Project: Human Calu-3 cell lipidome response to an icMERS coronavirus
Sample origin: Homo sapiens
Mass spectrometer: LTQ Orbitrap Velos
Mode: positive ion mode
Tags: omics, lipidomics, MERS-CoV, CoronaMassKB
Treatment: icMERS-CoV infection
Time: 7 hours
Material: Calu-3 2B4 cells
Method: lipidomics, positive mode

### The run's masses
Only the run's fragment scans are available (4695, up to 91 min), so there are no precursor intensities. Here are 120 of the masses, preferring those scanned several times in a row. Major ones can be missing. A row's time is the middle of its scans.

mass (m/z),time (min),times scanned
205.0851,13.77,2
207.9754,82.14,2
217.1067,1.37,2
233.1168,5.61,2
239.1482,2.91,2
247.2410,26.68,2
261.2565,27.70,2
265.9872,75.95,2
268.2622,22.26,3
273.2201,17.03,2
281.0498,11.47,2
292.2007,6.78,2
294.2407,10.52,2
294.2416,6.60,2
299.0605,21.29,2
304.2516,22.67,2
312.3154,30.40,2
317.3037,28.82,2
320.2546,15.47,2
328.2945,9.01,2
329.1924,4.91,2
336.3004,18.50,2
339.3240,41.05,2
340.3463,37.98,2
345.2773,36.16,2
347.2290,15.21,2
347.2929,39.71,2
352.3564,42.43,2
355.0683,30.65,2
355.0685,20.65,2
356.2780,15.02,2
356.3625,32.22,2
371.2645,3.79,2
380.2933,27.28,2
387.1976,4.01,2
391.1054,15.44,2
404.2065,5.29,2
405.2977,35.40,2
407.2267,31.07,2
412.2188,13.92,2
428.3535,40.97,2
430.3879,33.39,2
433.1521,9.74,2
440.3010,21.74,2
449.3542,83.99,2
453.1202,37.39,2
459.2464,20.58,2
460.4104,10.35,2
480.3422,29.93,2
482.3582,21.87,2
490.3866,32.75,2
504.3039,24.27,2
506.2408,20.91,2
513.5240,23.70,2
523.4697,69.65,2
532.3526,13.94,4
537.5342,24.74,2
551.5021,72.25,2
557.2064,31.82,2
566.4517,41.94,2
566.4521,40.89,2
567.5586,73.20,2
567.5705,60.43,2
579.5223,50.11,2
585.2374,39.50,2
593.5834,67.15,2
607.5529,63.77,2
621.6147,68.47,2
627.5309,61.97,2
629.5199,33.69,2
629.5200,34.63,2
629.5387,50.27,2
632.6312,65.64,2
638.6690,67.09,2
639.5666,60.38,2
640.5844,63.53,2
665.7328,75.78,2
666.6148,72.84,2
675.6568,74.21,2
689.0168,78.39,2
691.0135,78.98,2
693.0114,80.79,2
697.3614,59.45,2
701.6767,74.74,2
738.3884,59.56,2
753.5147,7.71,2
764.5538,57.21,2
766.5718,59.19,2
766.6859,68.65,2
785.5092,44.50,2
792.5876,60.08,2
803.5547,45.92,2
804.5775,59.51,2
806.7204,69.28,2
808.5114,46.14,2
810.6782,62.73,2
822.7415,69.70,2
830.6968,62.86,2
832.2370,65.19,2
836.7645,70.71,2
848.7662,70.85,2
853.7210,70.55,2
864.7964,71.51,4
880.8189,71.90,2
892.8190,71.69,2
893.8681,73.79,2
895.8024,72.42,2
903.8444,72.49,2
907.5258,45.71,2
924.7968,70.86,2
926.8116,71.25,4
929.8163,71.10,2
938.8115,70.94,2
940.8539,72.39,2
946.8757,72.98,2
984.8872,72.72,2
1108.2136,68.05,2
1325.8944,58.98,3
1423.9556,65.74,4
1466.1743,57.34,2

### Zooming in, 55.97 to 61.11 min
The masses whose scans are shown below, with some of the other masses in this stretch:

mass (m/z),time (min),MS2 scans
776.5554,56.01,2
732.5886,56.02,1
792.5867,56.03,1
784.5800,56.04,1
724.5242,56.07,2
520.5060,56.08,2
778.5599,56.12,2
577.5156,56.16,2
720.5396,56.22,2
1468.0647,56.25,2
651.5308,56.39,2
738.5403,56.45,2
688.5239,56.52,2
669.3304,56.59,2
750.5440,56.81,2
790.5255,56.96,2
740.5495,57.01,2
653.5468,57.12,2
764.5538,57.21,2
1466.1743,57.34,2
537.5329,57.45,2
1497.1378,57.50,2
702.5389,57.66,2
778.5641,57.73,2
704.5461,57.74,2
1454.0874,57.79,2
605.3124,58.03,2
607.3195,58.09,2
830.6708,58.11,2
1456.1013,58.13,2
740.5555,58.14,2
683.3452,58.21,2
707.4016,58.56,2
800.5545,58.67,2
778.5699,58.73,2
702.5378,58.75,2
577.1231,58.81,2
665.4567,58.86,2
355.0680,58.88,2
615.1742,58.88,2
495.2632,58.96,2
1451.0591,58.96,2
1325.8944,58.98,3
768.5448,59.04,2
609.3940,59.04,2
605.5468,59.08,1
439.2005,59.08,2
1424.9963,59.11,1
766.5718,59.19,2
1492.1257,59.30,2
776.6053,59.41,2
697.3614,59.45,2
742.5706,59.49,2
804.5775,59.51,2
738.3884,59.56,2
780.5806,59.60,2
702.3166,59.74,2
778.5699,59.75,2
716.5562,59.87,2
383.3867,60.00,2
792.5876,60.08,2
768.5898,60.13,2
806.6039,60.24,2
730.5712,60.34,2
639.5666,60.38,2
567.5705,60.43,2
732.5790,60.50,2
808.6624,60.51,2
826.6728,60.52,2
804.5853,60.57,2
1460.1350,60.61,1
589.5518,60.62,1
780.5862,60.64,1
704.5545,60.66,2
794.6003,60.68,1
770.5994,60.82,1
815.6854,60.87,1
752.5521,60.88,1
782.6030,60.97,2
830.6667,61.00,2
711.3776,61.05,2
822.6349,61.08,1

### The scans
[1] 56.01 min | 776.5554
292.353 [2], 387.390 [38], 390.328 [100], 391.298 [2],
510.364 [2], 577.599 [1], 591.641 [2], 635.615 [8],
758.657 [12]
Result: Tentatively the lipid PE O-40:7 (C45H78NO7P, [M+H]+). A better scan would help confirm this. Confidence 0.67.

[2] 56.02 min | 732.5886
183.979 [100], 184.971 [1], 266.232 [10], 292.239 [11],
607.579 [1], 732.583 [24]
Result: Tentative composition C41H83NO7P+. A better scan would help confirm this.

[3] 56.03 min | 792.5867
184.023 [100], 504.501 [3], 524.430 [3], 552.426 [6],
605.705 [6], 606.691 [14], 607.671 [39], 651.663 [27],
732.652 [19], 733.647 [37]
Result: Tentative composition C46H83NO7P+. A better scan would help confirm this. Some main peaks are unassigned, so the spectrum may be mixed.

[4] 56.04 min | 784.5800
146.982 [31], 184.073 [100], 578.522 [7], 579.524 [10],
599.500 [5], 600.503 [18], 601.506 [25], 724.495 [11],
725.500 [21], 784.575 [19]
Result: Likely the lipid PC 36:3 (C44H82NO8P, [M+H]+). A better scan would help confirm this. Confidence 0.86.
Peaks:
- 784.575: C44H83NO8P+ precursor
- 601.506: C38H67NO4+•
- 599.500: C39H67O4+
- 184.073: C5H15NO4P+

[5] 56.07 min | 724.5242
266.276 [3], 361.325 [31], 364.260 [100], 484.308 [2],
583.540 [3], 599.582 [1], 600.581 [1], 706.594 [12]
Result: Ion formula C41H75NO7P+; adduct and structure open. Confidence 0.98. Class: Glycerophospholipids. A better scan would help confirm this.
Peaks:
- 364.260: C18H39NO4P+

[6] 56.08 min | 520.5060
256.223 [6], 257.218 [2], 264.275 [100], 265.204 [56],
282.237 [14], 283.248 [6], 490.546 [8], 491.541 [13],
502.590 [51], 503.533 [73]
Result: Tentative composition C34H66NO2+. Some main peaks are unassigned, so the spectrum may be mixed.

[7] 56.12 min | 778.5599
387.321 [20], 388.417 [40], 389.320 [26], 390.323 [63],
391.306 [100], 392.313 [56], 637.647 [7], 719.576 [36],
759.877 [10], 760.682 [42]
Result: Tentative composition C45H79NO7P+. The selected precursor is its M+2 isotope peak.

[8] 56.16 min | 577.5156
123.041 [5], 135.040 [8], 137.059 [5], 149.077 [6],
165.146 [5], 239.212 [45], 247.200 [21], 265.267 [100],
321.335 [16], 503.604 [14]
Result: Ion formula C37H69O4+; adduct and structure open. A better scan would help confirm this.

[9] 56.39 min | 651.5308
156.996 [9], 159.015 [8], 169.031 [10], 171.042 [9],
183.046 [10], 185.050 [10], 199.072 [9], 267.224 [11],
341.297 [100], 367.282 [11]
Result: Ion formula C43H71O4+; adduct and structure open. A better scan would help confirm this. Some main peaks are unassigned, so the spectrum may be mixed.

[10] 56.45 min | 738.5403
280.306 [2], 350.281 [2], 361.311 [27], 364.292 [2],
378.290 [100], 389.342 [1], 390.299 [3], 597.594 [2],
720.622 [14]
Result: Ion formula C42H77NO7P+; adduct and structure open. Confidence 0.95. Class: Glycerophospholipids. A better scan would help confirm this.
Peaks:
- 361.311: C24H41O2+

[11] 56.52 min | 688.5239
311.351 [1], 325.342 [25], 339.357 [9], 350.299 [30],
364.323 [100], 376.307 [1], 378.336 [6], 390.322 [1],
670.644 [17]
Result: Ion formula C38H75NO7P+; adduct and structure open. A better scan would help confirm this.

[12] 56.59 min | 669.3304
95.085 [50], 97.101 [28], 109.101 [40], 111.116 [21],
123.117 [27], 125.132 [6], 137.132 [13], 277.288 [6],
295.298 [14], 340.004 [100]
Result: Fragments with one fitting formula: 137.132 C10H17+, 125.132 C9H17+, 123.117 C9H15+, 111.116 C8H15+, 109.101 C8H13+, 97.101 C7H13+, 95.085 C7H11+. No confident formula. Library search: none.

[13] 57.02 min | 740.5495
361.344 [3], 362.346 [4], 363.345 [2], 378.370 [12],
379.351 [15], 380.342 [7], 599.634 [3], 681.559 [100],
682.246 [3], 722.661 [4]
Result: Tentative composition C40H80NNaO7P+. A better scan would help confirm this.

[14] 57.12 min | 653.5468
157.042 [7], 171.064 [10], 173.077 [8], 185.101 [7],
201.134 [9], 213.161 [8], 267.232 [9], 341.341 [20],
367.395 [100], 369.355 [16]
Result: Ion formula C43H73O4+; adduct and structure open. A better scan would help confirm this.

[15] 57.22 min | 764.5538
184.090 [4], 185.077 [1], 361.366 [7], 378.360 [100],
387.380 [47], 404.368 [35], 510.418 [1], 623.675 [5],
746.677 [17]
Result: Ion formula C44H79NO7P+; adduct and structure open. A better scan would help confirm this. Some main peaks are unassigned, so the spectrum may be mixed.

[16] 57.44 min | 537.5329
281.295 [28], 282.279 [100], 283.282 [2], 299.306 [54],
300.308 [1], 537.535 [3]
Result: [M+H]+ of C34H68N2O2; probably N-[2-(hexadecanoylamino)ethyl]hexadecanamide, CCCCCCCCCCCCCCCC(=O)NCCNC(=O)CCCCCCCCCCCCCCC or a near isomer. Confidence 0.73. Class: Fatty Acyls.
Peaks:
- 537.535: C34H69N2O2+ precursor
- 299.306: C18H39N2O+
- 282.279: C18H36NO+
- 281.295: C18H37N2+

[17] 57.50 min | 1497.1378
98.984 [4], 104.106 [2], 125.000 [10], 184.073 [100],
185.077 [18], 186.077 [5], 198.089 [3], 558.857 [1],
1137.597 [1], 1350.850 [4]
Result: Tentative composition C82H164NO17P2+. A better scan would help confirm this. Confidence 0.79.
Peaks:
- 184.073: C5H15NO4P+
- 125.000: C2H6O4P+

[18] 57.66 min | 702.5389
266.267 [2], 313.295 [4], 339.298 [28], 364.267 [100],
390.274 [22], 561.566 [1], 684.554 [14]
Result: Ion formula C39H77NO7P+; adduct and structure open. A better scan would help confirm this.

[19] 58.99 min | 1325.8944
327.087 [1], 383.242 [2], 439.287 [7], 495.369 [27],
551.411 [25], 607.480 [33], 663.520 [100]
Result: Tentative composition C84H127O8P2+. Another ion of the same compound would help confirm this. Some main peaks are unassigned, so the spectrum may be mixed.

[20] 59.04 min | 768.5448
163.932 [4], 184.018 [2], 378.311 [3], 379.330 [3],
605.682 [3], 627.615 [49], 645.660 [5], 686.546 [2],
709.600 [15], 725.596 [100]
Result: Ion formula C41H80NNaO8P+; adduct and structure open. A better scan would help confirm this. Some main peaks are unassigned, so the spectrum may be mixed.

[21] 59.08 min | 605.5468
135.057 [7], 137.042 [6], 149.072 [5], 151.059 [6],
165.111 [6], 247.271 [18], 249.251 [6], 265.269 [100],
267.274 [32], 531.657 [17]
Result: Ion formula C39H73O4+; adduct and structure open. A better scan would help confirm this.

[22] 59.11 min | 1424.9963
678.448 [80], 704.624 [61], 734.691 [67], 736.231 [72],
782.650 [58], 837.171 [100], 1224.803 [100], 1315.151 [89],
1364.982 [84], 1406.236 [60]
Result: Neutral losses: C2H4O2 to 1364.982. No confident formula. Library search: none.

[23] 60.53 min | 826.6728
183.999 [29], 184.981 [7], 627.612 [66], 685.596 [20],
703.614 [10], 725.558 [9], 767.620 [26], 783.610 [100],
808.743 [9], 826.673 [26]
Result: Tentative composition C48H92NO9+. A better scan would help confirm this.

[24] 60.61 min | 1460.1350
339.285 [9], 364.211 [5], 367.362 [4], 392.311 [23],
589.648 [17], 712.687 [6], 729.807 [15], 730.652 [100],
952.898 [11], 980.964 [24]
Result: Tentative composition C82H161N2O14P2+. Another ion of the same compound would help confirm this. Some main peaks are unassigned, so the spectrum may be mixed.

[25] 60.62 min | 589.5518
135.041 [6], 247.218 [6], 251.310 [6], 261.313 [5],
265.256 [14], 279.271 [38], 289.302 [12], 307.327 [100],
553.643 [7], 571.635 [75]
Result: Ion formula C39H73O3+; adduct and structure open. A better scan would help confirm this.

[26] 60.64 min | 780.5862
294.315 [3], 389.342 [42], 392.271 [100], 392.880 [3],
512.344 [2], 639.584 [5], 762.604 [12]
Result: Tentative composition C45H83NO7P+. Confidence 0.89. Class: Glycerophospholipids. A better scan would help confirm this.
Peaks:
- 639.584: C40H80O3P+
- 389.342: C26H45O2+

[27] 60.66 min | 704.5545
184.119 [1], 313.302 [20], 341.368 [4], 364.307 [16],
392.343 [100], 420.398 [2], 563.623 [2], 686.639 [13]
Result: Ion formula C39H79NO7P+; adduct and structure open. A better scan would help confirm this.

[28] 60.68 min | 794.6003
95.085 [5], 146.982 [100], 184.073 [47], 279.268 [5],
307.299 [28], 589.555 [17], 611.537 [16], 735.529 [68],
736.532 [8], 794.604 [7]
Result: Tentatively the lipid PC O-36:2 (C44H86NO7P, [M+Na]+). Confidence 0.66.
Peaks:
- 794.604: C44H86NNaO7P+ precursor
- 735.529: C41H77NaO7P+
- 307.299: C21H39O+
- 279.268: C19H35O+
- 146.982: C2H5NaO4P+
- 95.085: C7H11+

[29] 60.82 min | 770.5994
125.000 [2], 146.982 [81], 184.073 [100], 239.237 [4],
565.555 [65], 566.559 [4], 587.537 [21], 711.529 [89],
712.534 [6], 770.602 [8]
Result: Tentative composition C42H86NNaO7P+. Confidence 0.81. Class: Glycerophospholipids.
Peaks:
- 770.602: C42H86NNaO7P+ precursor
- 711.529: C39H77NaO7P+
- 565.555: C37H73O3+
- 146.982: C2H5NaO4P+

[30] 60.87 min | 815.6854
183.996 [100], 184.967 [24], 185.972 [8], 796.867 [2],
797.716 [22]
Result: Tentative composition C47H94N2O6P+. The selected precursor is its M+2 isotope peak.

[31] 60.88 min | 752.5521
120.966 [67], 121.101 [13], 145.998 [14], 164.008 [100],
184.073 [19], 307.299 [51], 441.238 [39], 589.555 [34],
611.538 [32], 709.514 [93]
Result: Tentative composition C41H80NNaO7P+. Confidence 0.86. Class: Glycerophospholipids. Another ion of the same compound would help confirm this.
Peaks:
- 709.514: C39H75NaO7P+
- 611.538: C39H72NaO3+
- 589.555: C39H73O3+
- 441.238: C21H39NaO6P+
- 307.299: C21H39O+
- 164.008: C2H8NNaO4P+
- 145.998: C2H6NNaO3P+
- 121.101: C9H13+

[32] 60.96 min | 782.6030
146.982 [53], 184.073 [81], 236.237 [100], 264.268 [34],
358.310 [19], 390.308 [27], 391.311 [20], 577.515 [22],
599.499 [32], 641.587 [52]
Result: Tentative composition C45H85NO7P+. Confidence 0.84. Class: Glycerophospholipids.
Peaks:
- 641.587: C43H77O3+
- 358.310: C24H40NO+
- 264.268: C18H34N+
- 236.237: C16H30N+
- 184.073: C5H15NO4P+

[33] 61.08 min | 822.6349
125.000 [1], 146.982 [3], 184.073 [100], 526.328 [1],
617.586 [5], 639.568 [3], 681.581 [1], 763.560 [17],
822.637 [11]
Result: Likely the lipid PC O-40:5 (C48H88NO7P, [M+H]+). A better scan would help confirm this. Confidence 0.77.
Peaks:
- 822.637: C48H89NO7P+ precursor
- 763.560: C45H80O7P+
- 617.586: C41H77O3+
- 184.073: C5H15NO4P+

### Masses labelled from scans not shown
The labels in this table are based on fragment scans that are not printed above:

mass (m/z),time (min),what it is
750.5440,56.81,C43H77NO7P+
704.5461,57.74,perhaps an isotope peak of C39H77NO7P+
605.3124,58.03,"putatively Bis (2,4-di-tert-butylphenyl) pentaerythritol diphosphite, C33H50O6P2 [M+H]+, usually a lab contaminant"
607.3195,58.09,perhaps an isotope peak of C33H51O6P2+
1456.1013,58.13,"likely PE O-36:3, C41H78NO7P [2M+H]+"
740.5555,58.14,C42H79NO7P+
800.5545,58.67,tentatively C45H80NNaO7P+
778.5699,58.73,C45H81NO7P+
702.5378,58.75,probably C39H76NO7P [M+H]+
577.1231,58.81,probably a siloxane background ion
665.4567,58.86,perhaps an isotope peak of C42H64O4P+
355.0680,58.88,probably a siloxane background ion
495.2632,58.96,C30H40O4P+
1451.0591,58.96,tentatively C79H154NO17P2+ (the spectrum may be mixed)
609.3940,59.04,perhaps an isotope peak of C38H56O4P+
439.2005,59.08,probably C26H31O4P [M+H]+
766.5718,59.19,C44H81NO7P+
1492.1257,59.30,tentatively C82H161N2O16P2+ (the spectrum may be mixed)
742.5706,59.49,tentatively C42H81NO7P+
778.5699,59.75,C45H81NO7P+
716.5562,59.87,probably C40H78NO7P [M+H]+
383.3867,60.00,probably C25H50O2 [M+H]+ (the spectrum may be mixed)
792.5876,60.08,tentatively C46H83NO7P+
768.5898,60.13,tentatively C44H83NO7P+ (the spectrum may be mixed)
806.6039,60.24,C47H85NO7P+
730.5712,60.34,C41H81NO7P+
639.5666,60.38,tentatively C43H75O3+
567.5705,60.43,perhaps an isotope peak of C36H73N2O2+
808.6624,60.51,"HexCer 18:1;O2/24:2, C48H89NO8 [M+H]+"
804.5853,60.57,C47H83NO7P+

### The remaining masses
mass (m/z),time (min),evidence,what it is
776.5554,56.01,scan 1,"tentatively PE O-40:7, C45H78NO7P [M+H]+"
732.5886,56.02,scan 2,tentatively C41H83NO7P+
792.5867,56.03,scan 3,tentatively C46H83NO7P+ (the spectrum may be mixed)
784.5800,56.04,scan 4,"likely PC 36:3, C44H82NO8P [M+H]+"
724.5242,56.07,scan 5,probably C41H75NO7P+
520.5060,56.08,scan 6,tentatively C34H66NO2+ (the spectrum may be mixed)
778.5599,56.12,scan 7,perhaps an isotope peak of C45H79NO7P+
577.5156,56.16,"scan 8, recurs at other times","probably C37H69O4+ (perhaps background, or a peak's tail)"
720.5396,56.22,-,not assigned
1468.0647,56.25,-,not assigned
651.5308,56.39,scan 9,probably C43H71O4+ (the spectrum may be mixed)
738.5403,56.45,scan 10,probably C42H77NO7P+
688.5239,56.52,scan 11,probably C38H75NO7P+
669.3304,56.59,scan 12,not assigned
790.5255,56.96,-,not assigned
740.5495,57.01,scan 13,tentatively C40H80NNaO7P+
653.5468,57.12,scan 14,probably C43H73O4+
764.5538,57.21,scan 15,probably C44H79NO7P+ (the spectrum may be mixed)
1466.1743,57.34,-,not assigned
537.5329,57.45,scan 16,"likely N-[2-(hexadecanoylamino)ethyl]hexadecanamide or an isomer, C34H68N2O2 [M+H]+, usually a lab contaminant"
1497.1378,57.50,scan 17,tentatively C82H164NO17P2+
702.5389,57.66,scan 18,probably C39H77NO7P+
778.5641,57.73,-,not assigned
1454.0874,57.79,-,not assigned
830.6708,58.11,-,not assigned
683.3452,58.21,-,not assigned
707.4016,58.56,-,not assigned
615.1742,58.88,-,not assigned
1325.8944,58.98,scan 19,tentatively C84H127O8P2+ (the spectrum may be mixed)
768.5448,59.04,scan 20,probably C41H80NNaO8P+ (the spectrum may be mixed)
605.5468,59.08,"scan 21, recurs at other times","probably C39H73O4+ (perhaps background, or a peak's tail)"
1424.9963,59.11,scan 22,not assigned
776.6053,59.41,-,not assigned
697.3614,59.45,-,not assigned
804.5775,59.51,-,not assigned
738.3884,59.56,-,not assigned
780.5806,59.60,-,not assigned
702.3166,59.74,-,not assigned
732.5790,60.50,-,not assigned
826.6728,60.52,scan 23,tentatively C48H92NO9+
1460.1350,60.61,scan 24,tentatively C82H161N2O14P2+ (the spectrum may be mixed)
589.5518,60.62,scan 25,probably C39H73O3+
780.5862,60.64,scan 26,tentatively C45H83NO7P+
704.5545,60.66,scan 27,probably C39H79NO7P+
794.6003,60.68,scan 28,"tentatively PC O-36:2, C44H86NO7P [M+Na]+"
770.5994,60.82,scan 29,tentatively C42H86NNaO7P+
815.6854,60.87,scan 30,perhaps an isotope peak of C47H94N2O6P+
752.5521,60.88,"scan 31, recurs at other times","tentatively C41H80NNaO7P+ (perhaps background, or a peak's tail)"
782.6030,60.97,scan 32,tentatively C45H85NO7P+
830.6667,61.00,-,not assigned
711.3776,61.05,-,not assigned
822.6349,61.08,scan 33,"likely PC O-40:5, C48H88NO7P [M+H]+"